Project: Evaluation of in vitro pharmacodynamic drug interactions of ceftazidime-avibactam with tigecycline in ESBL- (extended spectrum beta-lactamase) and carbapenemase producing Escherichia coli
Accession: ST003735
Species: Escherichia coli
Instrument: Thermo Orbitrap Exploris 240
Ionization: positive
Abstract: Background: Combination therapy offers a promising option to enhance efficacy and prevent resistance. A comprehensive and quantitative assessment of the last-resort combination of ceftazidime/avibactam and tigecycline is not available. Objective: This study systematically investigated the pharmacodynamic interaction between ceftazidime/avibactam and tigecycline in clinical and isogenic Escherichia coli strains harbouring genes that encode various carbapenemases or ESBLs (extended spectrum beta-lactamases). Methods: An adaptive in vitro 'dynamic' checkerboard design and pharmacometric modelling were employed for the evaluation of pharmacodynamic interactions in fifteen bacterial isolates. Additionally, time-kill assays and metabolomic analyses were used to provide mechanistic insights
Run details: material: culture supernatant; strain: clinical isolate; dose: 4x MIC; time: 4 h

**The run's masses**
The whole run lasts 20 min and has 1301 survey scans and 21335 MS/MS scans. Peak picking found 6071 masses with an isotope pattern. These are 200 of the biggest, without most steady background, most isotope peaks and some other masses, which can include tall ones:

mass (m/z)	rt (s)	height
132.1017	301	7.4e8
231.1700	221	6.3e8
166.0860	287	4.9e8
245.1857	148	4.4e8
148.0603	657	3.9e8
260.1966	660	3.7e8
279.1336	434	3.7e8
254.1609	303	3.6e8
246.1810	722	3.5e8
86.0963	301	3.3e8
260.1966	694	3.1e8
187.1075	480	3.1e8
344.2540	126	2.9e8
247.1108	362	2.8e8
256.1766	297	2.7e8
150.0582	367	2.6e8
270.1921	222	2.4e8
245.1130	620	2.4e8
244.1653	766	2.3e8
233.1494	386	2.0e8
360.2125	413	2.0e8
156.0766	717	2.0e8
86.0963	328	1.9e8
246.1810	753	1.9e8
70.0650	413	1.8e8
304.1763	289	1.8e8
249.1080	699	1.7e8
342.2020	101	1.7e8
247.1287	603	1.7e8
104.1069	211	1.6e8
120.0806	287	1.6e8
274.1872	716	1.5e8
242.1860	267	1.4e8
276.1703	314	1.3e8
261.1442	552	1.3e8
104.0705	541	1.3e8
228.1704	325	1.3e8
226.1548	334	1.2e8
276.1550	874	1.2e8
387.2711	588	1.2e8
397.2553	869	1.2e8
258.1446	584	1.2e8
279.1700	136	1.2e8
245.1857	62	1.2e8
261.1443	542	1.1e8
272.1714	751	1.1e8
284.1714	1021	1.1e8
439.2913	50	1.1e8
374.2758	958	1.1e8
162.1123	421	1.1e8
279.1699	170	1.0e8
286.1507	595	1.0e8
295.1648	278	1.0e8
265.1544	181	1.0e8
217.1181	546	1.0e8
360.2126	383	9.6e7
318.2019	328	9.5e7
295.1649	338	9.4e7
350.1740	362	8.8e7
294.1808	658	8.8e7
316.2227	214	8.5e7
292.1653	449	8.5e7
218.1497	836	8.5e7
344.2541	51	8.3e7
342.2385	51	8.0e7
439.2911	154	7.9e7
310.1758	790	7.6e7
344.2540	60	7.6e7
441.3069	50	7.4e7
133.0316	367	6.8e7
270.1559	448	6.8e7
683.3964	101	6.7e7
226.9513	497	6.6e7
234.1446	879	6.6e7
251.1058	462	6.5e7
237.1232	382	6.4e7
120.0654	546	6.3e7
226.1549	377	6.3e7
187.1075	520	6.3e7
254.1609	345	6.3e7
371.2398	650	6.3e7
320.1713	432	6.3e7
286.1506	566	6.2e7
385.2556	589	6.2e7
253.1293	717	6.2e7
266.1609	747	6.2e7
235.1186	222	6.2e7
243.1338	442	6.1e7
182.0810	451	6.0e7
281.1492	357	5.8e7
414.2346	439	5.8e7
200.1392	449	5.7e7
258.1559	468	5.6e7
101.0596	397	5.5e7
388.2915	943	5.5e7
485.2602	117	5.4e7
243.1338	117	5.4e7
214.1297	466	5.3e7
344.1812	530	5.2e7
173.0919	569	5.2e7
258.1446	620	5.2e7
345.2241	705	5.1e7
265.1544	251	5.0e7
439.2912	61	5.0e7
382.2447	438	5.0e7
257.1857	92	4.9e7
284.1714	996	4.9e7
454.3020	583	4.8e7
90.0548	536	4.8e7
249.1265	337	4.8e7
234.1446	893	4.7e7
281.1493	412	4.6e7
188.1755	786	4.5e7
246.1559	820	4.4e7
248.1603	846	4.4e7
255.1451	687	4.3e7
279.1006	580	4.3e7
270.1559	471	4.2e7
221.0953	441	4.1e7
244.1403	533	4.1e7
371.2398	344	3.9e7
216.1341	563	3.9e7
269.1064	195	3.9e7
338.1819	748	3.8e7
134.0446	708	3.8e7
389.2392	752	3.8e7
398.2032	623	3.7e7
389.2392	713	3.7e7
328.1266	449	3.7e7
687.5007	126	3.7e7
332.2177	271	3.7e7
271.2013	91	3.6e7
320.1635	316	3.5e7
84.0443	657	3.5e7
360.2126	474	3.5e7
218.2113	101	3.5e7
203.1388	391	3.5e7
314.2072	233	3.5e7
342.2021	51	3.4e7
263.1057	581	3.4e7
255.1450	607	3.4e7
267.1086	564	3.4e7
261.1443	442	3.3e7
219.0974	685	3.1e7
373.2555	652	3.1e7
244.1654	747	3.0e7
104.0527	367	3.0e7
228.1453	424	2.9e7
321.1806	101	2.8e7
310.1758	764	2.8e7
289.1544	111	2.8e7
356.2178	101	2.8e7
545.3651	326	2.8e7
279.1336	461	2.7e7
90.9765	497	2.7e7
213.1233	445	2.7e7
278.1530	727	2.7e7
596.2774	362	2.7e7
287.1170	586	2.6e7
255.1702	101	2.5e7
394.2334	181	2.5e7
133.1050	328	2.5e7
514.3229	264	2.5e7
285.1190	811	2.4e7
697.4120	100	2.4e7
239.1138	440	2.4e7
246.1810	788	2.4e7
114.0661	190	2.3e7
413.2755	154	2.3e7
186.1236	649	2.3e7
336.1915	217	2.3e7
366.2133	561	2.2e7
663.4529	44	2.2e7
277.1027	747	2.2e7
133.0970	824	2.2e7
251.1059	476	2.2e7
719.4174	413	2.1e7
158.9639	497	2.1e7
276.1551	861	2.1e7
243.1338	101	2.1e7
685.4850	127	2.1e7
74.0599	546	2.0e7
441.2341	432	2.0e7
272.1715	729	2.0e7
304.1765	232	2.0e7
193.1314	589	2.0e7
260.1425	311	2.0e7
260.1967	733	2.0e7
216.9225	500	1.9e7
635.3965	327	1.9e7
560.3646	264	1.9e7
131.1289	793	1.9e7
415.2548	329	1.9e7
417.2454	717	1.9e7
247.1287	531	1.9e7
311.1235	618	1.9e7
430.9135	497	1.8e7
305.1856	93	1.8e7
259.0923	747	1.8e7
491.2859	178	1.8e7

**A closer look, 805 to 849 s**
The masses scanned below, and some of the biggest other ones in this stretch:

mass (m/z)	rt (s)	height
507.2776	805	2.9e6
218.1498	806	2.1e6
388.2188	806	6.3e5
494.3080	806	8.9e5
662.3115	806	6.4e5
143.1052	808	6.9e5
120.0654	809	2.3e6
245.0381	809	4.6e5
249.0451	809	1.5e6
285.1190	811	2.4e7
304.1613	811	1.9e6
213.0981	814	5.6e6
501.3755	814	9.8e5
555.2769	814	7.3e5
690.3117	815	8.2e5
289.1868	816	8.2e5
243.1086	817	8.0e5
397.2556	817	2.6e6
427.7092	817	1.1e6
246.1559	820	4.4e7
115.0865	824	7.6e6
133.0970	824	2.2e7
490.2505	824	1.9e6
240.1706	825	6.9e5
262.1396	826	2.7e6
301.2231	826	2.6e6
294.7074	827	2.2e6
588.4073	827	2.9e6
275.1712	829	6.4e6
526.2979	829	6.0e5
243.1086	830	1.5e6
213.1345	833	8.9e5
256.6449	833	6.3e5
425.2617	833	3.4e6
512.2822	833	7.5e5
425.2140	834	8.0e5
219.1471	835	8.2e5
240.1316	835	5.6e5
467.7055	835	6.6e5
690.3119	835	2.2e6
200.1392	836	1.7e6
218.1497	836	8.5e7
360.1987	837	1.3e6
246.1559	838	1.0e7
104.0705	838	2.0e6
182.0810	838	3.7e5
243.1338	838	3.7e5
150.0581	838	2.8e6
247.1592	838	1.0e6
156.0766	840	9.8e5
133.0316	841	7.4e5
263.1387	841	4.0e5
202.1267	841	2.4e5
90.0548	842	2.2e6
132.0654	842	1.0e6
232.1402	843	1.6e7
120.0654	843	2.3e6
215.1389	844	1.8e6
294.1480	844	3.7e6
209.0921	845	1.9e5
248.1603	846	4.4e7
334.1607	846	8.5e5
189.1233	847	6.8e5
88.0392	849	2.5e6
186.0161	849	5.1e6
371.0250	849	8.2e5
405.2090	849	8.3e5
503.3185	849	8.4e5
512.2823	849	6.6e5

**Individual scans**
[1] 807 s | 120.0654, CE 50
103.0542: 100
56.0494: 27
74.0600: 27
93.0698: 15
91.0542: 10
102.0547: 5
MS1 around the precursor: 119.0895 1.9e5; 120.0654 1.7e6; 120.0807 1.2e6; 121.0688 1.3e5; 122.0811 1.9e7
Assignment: Composition C4H10NO3+; not identified further.

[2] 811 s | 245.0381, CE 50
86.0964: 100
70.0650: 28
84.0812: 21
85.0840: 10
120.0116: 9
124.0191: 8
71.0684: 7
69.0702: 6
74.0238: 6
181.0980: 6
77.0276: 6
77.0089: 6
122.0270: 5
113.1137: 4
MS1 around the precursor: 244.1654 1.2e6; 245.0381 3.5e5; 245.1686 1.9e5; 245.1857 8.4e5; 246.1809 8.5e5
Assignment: By mass alone: 74.0238 C2H4NO2+. Formula: undetermined. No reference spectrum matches. The spectrum may be mixed.

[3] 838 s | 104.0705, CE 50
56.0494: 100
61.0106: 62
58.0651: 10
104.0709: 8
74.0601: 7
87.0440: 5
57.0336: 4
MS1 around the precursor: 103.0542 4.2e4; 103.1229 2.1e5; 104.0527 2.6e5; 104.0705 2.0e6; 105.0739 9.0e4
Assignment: Ion C4H10NO2+, likely [M+H]+ of C4H9NO2; structure open.
Peaks: 104.0709: precursor; 87.0440: C4H7O2+ (loss of NH3); 74.0601: C3H8NO+ (loss of CH2O); 58.0651: C3H8N+ (loss of CH2O2); 57.0336: C3H5O+ (loss of CH5NO); 56.0494: C3H6N+ (loss of CH4O2)
Candidates for C4H9NO2 [M+H]+, with the chance of each: 0.11 (3-aminooxetan-3-yl)methanol, NC1(CO)COC1; 0.89 something else

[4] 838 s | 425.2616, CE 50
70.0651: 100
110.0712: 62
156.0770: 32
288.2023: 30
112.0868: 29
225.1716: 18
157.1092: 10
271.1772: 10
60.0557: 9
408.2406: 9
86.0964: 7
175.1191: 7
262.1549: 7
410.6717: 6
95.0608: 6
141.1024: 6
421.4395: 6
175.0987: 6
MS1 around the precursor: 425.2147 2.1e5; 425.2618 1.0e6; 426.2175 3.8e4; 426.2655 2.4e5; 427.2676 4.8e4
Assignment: Tentatively CC(C)CC(NC(=O)C(N)CCCN=C(N)N)C(=O)NC(Cc1cnc[nH]1)C(=O)O or a related isomer (C18H32N8O4, [M+H]+). Class: Polypeptides.
Peaks: 288.2023: C12H26N5O3+ (loss of C6H7N3O); 271.1772: C12H23N4O3+ (loss of C6H10N4O); 262.1549: C14H20N3O2+ (loss of C4H13N5O2); 225.1716: C11H21N4O+; 175.1191: C6H15N4O2+; 157.1092: C6H13N4O+; 156.0770: C6H10N3O2+; 141.1024: C7H13N2O+; 112.0868: C5H10N3+; 110.0712: C5H8N3+; 95.0608: C5H7N2+; 86.0964: C5H12N+; 70.0651: C4H8N+
Candidates for C18H32N8O4 [M+H]+, with the chance of each: 0.13 CC(C)CC(NC(=O)C(N)CCCN=C(N)N)C(=O)NC(Cc1cnc[nH]1)C(=O)O; 0.06 CCC(C)C(NC(=O)C(N)CCCN=C(N)N)C(=O)NC(Cc1cnc[nH]1)C(=O)O; 0.81 something else

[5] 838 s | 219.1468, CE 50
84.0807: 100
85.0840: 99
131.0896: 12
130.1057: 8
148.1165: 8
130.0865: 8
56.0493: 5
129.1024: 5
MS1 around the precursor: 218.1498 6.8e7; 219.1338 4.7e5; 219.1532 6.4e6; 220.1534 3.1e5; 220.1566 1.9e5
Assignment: By mass alone: 130.0865 C6H12NO2+, 84.0807 C5H10N+, 56.0493 C3H6N+. Formula: undetermined. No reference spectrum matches. The spectrum may be mixed.

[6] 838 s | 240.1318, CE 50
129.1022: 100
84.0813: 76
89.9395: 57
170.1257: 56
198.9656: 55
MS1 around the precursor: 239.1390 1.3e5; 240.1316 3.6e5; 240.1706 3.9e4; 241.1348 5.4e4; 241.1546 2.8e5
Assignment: Tentatively lysyl-alanine, CC(NC(=O)C(N)CCCCN)C(=O)O or a related isomer (C9H19N3O3, [M+Na]+). This ion alone may not settle the call.
Peaks: 170.1257: C6H17N3NaO+ (loss of C3H2O2); 129.1022: C6H13N2O+ (loss of C3H6NNaO2); 84.0813: C5H10N+ (loss of C4H9N2NaO3)

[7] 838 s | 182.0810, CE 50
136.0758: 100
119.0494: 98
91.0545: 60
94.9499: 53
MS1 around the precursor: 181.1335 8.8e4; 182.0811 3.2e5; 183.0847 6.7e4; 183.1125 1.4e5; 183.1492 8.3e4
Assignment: Ion C9H12NO3+, likely [M+H]+ of C9H11NO3; structure open.
Peaks: 136.0758: C8H10NO+ (loss of CH2O2); 119.0494: C8H7O+ (loss of CH5NO2); 91.0545: C7H7+ (loss of C2H5NO3)

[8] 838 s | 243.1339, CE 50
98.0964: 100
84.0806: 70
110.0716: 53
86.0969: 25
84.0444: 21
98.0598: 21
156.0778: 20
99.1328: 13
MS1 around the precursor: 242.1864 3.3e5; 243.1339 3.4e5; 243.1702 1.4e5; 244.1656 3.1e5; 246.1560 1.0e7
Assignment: Composition C11H19N2O4+; not identified further. This scan alone may not settle the call.
Peaks: 98.0964: C6H12N+ (loss of C5H7NO4); 98.0598: C5H8NO+ (loss of C6H11NO3); 86.0969: C5H12N+ (loss of C6H7NO4); 84.0806: C5H10N+ (loss of C6H9NO4); 84.0444: C4H6NO+ (loss of C7H13NO3)

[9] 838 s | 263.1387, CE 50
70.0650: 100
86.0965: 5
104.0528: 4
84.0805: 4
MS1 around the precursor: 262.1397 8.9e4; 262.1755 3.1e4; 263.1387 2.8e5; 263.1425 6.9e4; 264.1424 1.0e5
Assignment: Ion C14H19N2O3+, likely [M+H]+ of C14H18N2O3; structure open. This scan alone may not settle the call.
Peaks: 86.0965: C5H12N+ (loss of C9H7NO3); 84.0805: C5H10N+ (loss of C9H9NO3); 70.0650: C4H8N+ (loss of C10H11NO3)

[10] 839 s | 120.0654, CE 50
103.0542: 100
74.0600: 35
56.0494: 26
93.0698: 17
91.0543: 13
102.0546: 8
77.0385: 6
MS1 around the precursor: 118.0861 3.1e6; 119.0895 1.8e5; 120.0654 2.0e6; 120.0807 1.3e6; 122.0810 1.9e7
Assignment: Composition C4H10NO3+; not identified further.

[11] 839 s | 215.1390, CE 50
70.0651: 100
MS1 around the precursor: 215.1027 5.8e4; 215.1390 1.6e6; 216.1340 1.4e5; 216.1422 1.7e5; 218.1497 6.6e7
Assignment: [M+H]+ of C10H18N2O3; probably H-Pro-Val-OH, CC(C)C(NC(=O)C1CCCN1)C(=O)O or a near isomer.
Peaks: 70.0651: C4H8N+ (loss of C6H11NO3)

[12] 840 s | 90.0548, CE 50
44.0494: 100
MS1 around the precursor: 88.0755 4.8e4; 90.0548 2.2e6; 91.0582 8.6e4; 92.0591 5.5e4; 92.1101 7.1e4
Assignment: Ion C3H8NO2+, likely [M+H]+ of C3H7NO2; structure open.
Peaks: 44.0494: C2H6N+ (loss of CH2O2)
Candidates for C3H7NO2 [M+H]+, with the chance of each: 0.34 Alanine, CC(N)C(=O)O; 0.04 Sarcosine, CNCC(=O)O; 0.04 beta-Alanine, NCCC(=O)O; 0.58 something else

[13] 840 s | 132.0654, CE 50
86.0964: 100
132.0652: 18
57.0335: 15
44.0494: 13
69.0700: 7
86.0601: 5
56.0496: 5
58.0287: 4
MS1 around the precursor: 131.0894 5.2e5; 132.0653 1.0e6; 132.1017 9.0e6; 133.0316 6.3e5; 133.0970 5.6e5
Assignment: Composition C5H10NO3+; not identified further. Much of the strong signal is not assigned to this ion. The spectrum may be mixed.

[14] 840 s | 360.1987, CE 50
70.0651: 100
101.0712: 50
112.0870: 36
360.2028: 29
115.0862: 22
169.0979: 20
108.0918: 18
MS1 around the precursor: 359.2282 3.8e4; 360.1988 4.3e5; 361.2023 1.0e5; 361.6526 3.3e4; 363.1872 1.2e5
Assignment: Ion C13H26N7O5+, likely [M+H]+ of C13H25N7O5; structure open. This scan alone may not settle the call.
Peaks: 360.2028: precursor; 169.0979: C8H13N2O2+ (loss of C5H13N5O3); 115.0862: C5H11N2O+; 112.0870: C5H10N3+; 101.0712: C4H9N2O+; 70.0651: C4H8N+

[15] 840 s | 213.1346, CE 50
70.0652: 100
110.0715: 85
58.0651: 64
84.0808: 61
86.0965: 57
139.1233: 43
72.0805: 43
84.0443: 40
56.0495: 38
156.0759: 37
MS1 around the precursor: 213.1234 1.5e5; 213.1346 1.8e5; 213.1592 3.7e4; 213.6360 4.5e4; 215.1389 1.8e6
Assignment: Ion formula probably C9H17N4O2+. Class: Carboxylic acids and derivatives. The spectrum may be mixed.
Peaks: 156.0759: C6H10N3O2+ (loss of C3H7N); 139.1233: C8H15N2+ (loss of CH2N2O2); 110.0715: C5H8N3+ (loss of C4H9NO2); 86.0965: C5H12N+ (loss of C4H5N3O2); 84.0808: C5H10N+ (loss of C4H7N3O2); 84.0443: C4H6NO+ (loss of C5H11N3O); 72.0805: C4H10N+ (loss of C5H7N3O2); 70.0652: C4H8N+ (loss of C5H9N3O2); 58.0651: C3H8N+ (loss of C6H9N3O2); 56.0495: C3H6N+ (loss of C6H11N3O2)

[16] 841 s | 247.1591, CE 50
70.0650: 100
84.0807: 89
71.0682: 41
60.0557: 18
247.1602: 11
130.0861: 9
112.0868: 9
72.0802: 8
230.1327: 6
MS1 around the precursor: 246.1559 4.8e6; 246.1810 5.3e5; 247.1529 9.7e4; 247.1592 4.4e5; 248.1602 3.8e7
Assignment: Ion C9H20N5O3+, likely [M+H]+ of C9H19N5O3; structure open. The selected precursor is its M+1 isotope peak.

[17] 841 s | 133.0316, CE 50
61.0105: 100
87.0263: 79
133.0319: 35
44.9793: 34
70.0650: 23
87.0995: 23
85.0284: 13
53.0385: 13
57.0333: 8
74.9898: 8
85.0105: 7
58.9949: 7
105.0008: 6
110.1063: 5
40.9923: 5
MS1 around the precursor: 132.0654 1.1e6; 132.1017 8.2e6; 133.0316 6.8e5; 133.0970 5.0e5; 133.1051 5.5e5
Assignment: Precursor loses CH2O2 to 87.0263. By mass alone: 85.0284 C4H5O2+, 57.0333 C3H5O+, 53.0385 C4H5+. Formula: undetermined. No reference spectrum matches. The spectrum may be mixed.

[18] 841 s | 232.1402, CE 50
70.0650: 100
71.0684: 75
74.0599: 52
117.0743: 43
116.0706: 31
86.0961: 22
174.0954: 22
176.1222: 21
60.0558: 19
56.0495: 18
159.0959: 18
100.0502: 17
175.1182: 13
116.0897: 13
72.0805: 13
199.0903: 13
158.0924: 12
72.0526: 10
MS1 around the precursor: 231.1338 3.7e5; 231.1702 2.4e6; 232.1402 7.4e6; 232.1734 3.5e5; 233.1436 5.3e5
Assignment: Ion C8H18N5O3+, likely [M+H]+ of C8H17N5O3; structure open.
Peaks: 175.1182: C6H15N4O2+ (loss of C2H3NO); 158.0924: C6H12N3O2+ (loss of C2H6N2O); 116.0706: C5H10NO2+ (loss of C3H8N4O); 100.0502: C3H6N3O+ (loss of C5H12N2O2); 86.0961: C5H12N+ (loss of C3H6N4O3); 74.0599: C3H8NO+ (loss of C5H10N4O2); 72.0805: C4H10N+ (loss of C4H8N4O3); 70.0650: C4H8N+ (loss of C4H10N4O3); 56.0495: C3H6N+ (loss of C5H12N4O3)
Candidates for C8H17N5O3 [M+H]+, with the chance of each: 0.13 Gly-Arg, N=C(N)NCCCC(NC(=O)CN)C(=O)O; 0.87 something else

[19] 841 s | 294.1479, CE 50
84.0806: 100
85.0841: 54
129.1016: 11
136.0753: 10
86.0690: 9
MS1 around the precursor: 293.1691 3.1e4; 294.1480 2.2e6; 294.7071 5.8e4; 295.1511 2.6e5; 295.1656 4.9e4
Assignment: Ion C11H24N3O4S+, likely [M+H]+ of C11H23N3O4S; structure open. This scan alone may not settle the call.
Peaks: 136.0753: C8H10NO+; 129.1016: C6H13N2O+ (loss of C5H11NO3S); 84.0806: C5H10N+
Candidates for C11H23N3O4S [M+H]+, with the chance of each: 0.22 2-(2,6-diaminohexanoylamino)-4-methylsulfinylbutanoic acid, CS(=O)CCC(NC(=O)C(N)CCCCN)C(=O)O; 0.05 CS(=O)CCC(N)C(=O)NC(CCCCN)C(=O)O (in silico); 0.73 something else

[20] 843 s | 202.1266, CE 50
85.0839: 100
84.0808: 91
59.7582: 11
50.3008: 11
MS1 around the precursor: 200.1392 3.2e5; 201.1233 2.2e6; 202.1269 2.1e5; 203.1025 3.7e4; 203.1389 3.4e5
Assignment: Composition C9H17N2O3+; not identified further. The selected precursor is its M+1 isotope peak.

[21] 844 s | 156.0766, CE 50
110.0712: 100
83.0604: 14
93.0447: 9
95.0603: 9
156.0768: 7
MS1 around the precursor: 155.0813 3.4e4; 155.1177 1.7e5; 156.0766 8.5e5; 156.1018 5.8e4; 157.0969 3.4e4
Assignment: histidine, C6H9N3O2, [M+H]+, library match (level 2). SMILES NC(Cc1cnc[nH]1)C(=O)O.
Peaks: 156.0768: precursor; 110.0712: C5H8N3+ histidine immonium; 95.0603: C5H7N2+ (loss of CH3NO2); 93.0447: C5H5N2+ (loss of CH5NO2); 83.0604: C4H7N2+ from *Cc1cnc[nH]1

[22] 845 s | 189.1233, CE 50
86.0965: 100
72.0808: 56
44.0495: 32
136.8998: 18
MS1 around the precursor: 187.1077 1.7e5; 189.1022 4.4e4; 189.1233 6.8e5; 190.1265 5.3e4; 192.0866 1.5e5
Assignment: Composition C8H17N2O3+; not identified further. May be an in-source fragment.
Peaks: 86.0965: C5H12N+ (loss of C3H5NO3); 72.0808: C4H10N+ (loss of C4H7NO3); 44.0495: C2H6N+ (loss of C6H11NO3)

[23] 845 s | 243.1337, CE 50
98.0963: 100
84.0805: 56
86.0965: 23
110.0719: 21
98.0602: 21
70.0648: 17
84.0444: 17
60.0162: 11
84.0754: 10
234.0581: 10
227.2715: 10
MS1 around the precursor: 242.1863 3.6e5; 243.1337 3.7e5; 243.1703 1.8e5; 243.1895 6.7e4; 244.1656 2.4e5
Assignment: Composition C11H19N2O4+; not identified further.
Peaks: 98.0963: C6H12N+ (loss of C5H7NO4); 98.0602: C5H8NO+ (loss of C6H11NO3); 86.0965: C5H12N+ (loss of C6H7NO4); 84.0805: C5H10N+ (loss of C6H9NO4); 84.0444: C4H6NO+ (loss of C7H13NO3); 70.0648: C4H8N+ (loss of C7H11NO4)

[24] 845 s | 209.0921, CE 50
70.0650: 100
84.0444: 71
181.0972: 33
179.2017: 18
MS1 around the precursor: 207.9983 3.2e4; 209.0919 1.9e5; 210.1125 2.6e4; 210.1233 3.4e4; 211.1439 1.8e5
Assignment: Composition C10H13N2O3+; not identified further.
Peaks: 181.0972: C9H13N2O2+ (loss of CO); 84.0444: C4H6NO+ (loss of C6H7NO2); 70.0650: C4H8N+ (loss of C6H5NO3)
Candidates, with the chance of each: 0.21 1,7-diazatricyclo[7.3.0.03,7]dodecane-2,6,8-trione, O=C1C2CCC(=O)N2C(=O)C2CCCN12 as [M+H]+; 0.10 Cyclo(Pro-Glu), O=C(O)CCC1NC(=O)C2CCCN2C1=O as [M+H-H2O]+; 0.06 PyroGlu-Pro, O=C1CCC(C(=O)N2CCCC2C(=O)O)N1 as [M+H-H2O]+; 0.63 something else

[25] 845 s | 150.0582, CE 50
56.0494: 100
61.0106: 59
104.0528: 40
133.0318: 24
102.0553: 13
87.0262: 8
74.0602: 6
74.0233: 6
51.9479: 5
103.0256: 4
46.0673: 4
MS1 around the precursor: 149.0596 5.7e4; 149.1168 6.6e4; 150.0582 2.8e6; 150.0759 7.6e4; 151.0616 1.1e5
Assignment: Methionine, C5H11NO2S, [M+H]+, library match (level 2). SMILES CSCCC(N)C(=O)O.
Peaks: 133.0318: C5H9O2S+ (loss of NH3); 104.0528: C4H10NS+ (loss of CH2O2); 102.0553: C4H8NO2+ (loss of CH4S); 87.0262: C4H7S+ (loss of CH5NO2); 74.0602: C3H8NO+ (loss of C2H4OS); 74.0233: C2H4NO2+ (loss of C3H8S); 61.0106: C2H5S+ (loss of C3H7NO2); 56.0494: C3H6N+ (loss of C2H6O2S)

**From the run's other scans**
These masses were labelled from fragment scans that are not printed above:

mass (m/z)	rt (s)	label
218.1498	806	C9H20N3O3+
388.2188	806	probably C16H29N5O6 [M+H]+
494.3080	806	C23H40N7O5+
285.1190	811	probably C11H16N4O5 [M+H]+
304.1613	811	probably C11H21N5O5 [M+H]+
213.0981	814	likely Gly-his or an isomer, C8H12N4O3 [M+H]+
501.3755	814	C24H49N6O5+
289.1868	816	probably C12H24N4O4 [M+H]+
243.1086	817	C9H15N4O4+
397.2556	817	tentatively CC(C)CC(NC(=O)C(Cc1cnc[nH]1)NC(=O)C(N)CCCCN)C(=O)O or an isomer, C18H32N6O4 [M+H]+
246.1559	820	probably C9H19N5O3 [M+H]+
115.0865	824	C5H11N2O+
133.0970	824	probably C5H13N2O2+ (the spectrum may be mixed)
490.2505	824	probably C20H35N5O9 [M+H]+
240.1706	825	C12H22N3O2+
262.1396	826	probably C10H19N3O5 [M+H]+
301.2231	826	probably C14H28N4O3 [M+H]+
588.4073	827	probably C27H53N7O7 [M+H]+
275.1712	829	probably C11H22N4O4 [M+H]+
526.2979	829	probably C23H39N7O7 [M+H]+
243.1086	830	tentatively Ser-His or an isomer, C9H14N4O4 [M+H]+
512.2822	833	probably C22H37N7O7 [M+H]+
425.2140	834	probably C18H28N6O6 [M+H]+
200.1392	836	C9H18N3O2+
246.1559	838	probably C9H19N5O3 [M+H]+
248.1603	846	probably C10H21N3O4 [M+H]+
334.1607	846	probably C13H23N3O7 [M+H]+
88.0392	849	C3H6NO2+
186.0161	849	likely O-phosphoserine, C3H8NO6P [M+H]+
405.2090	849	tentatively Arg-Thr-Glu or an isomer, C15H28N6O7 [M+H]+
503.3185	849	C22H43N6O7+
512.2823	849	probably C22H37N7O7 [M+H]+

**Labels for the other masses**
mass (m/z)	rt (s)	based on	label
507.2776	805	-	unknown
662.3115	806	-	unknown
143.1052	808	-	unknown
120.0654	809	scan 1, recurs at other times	probably C4H10NO3+ (perhaps background, or a peak's tail)
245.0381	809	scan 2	unknown
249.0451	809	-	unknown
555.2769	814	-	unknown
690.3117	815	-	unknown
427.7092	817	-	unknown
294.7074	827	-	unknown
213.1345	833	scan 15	tentatively C9H17N4O2+ (the spectrum may be mixed)
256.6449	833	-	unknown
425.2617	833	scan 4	tentatively CC(C)CC(NC(=O)C(N)CCCN=C(N)N)C(=O)NC(Cc1cnc[nH]1)C(=O)O or an isomer, C18H32N8O4 [M+H]+
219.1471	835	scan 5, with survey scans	probably an isotope peak of 218.1497
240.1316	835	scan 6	tentatively lysyl-alanine or an isomer, C9H19N3O3 [M+Na]+
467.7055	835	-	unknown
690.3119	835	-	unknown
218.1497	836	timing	probably [M+H]+ of the molecule that gives 240.1316 (tentatively lysyl-alanine or an isomer)
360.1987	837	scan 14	probably C13H25N7O5 [M+H]+
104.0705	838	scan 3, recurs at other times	probably C4H9NO2 [M+H]+ (perhaps background, or a peak's tail)
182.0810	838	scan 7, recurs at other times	probably C9H11NO3 [M+H]+ (perhaps background, or a peak's tail)
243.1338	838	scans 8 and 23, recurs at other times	probably C11H19N2O4+ (perhaps background, or a peak's tail)
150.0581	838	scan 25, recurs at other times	putatively Methionine, C5H11NO2S [M+H]+ (perhaps background, or a peak's tail)
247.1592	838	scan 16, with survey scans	probably an isotope peak of 246.1559
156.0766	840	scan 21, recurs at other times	putatively histidine, C6H9N3O2 [M+H]+ (perhaps background, or a peak's tail)
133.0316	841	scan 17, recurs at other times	unknown (perhaps background, or a peak's tail)
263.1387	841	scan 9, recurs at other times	probably C14H18N2O3 [M+H]+ (perhaps background, or a peak's tail)
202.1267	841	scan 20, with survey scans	probably an isotope peak of 201.1233
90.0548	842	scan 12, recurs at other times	probably C3H7NO2 [M+H]+ (perhaps background, or a peak's tail)
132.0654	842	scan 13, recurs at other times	probably C5H10NO3+ (the spectrum may be mixed) (perhaps background, or a peak's tail)
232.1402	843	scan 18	probably C8H17N5O3 [M+H]+
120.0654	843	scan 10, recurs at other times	probably C4H10NO3+ (perhaps background, or a peak's tail)
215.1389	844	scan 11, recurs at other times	likely H-Pro-Val-OH or an isomer, C10H18N2O3 [M+H]+ (perhaps background, or a peak's tail)
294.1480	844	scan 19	probably C11H23N3O4S [M+H]+
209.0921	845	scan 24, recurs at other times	C10H13N2O3+ (perhaps background, or a peak's tail)
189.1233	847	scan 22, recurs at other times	C8H17N2O3+ (perhaps background, or a peak's tail)
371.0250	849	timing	probably [2M+H]+ of the molecule that gives 186.0161 (likely O-phosphoserine)

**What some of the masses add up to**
- At 835 s, 2 masses probably come from one molecule, tentatively lysyl-alanine or an isomer (C9H19N3O3): 240.1316 [M+Na]+ and 218.1497 [M+H]+.
- At 849 s, 2 masses probably come from one molecule, likely O-phosphoserine (C3H8NO6P): 186.0161 [M+H]+ and 371.0250 [2M+H]+.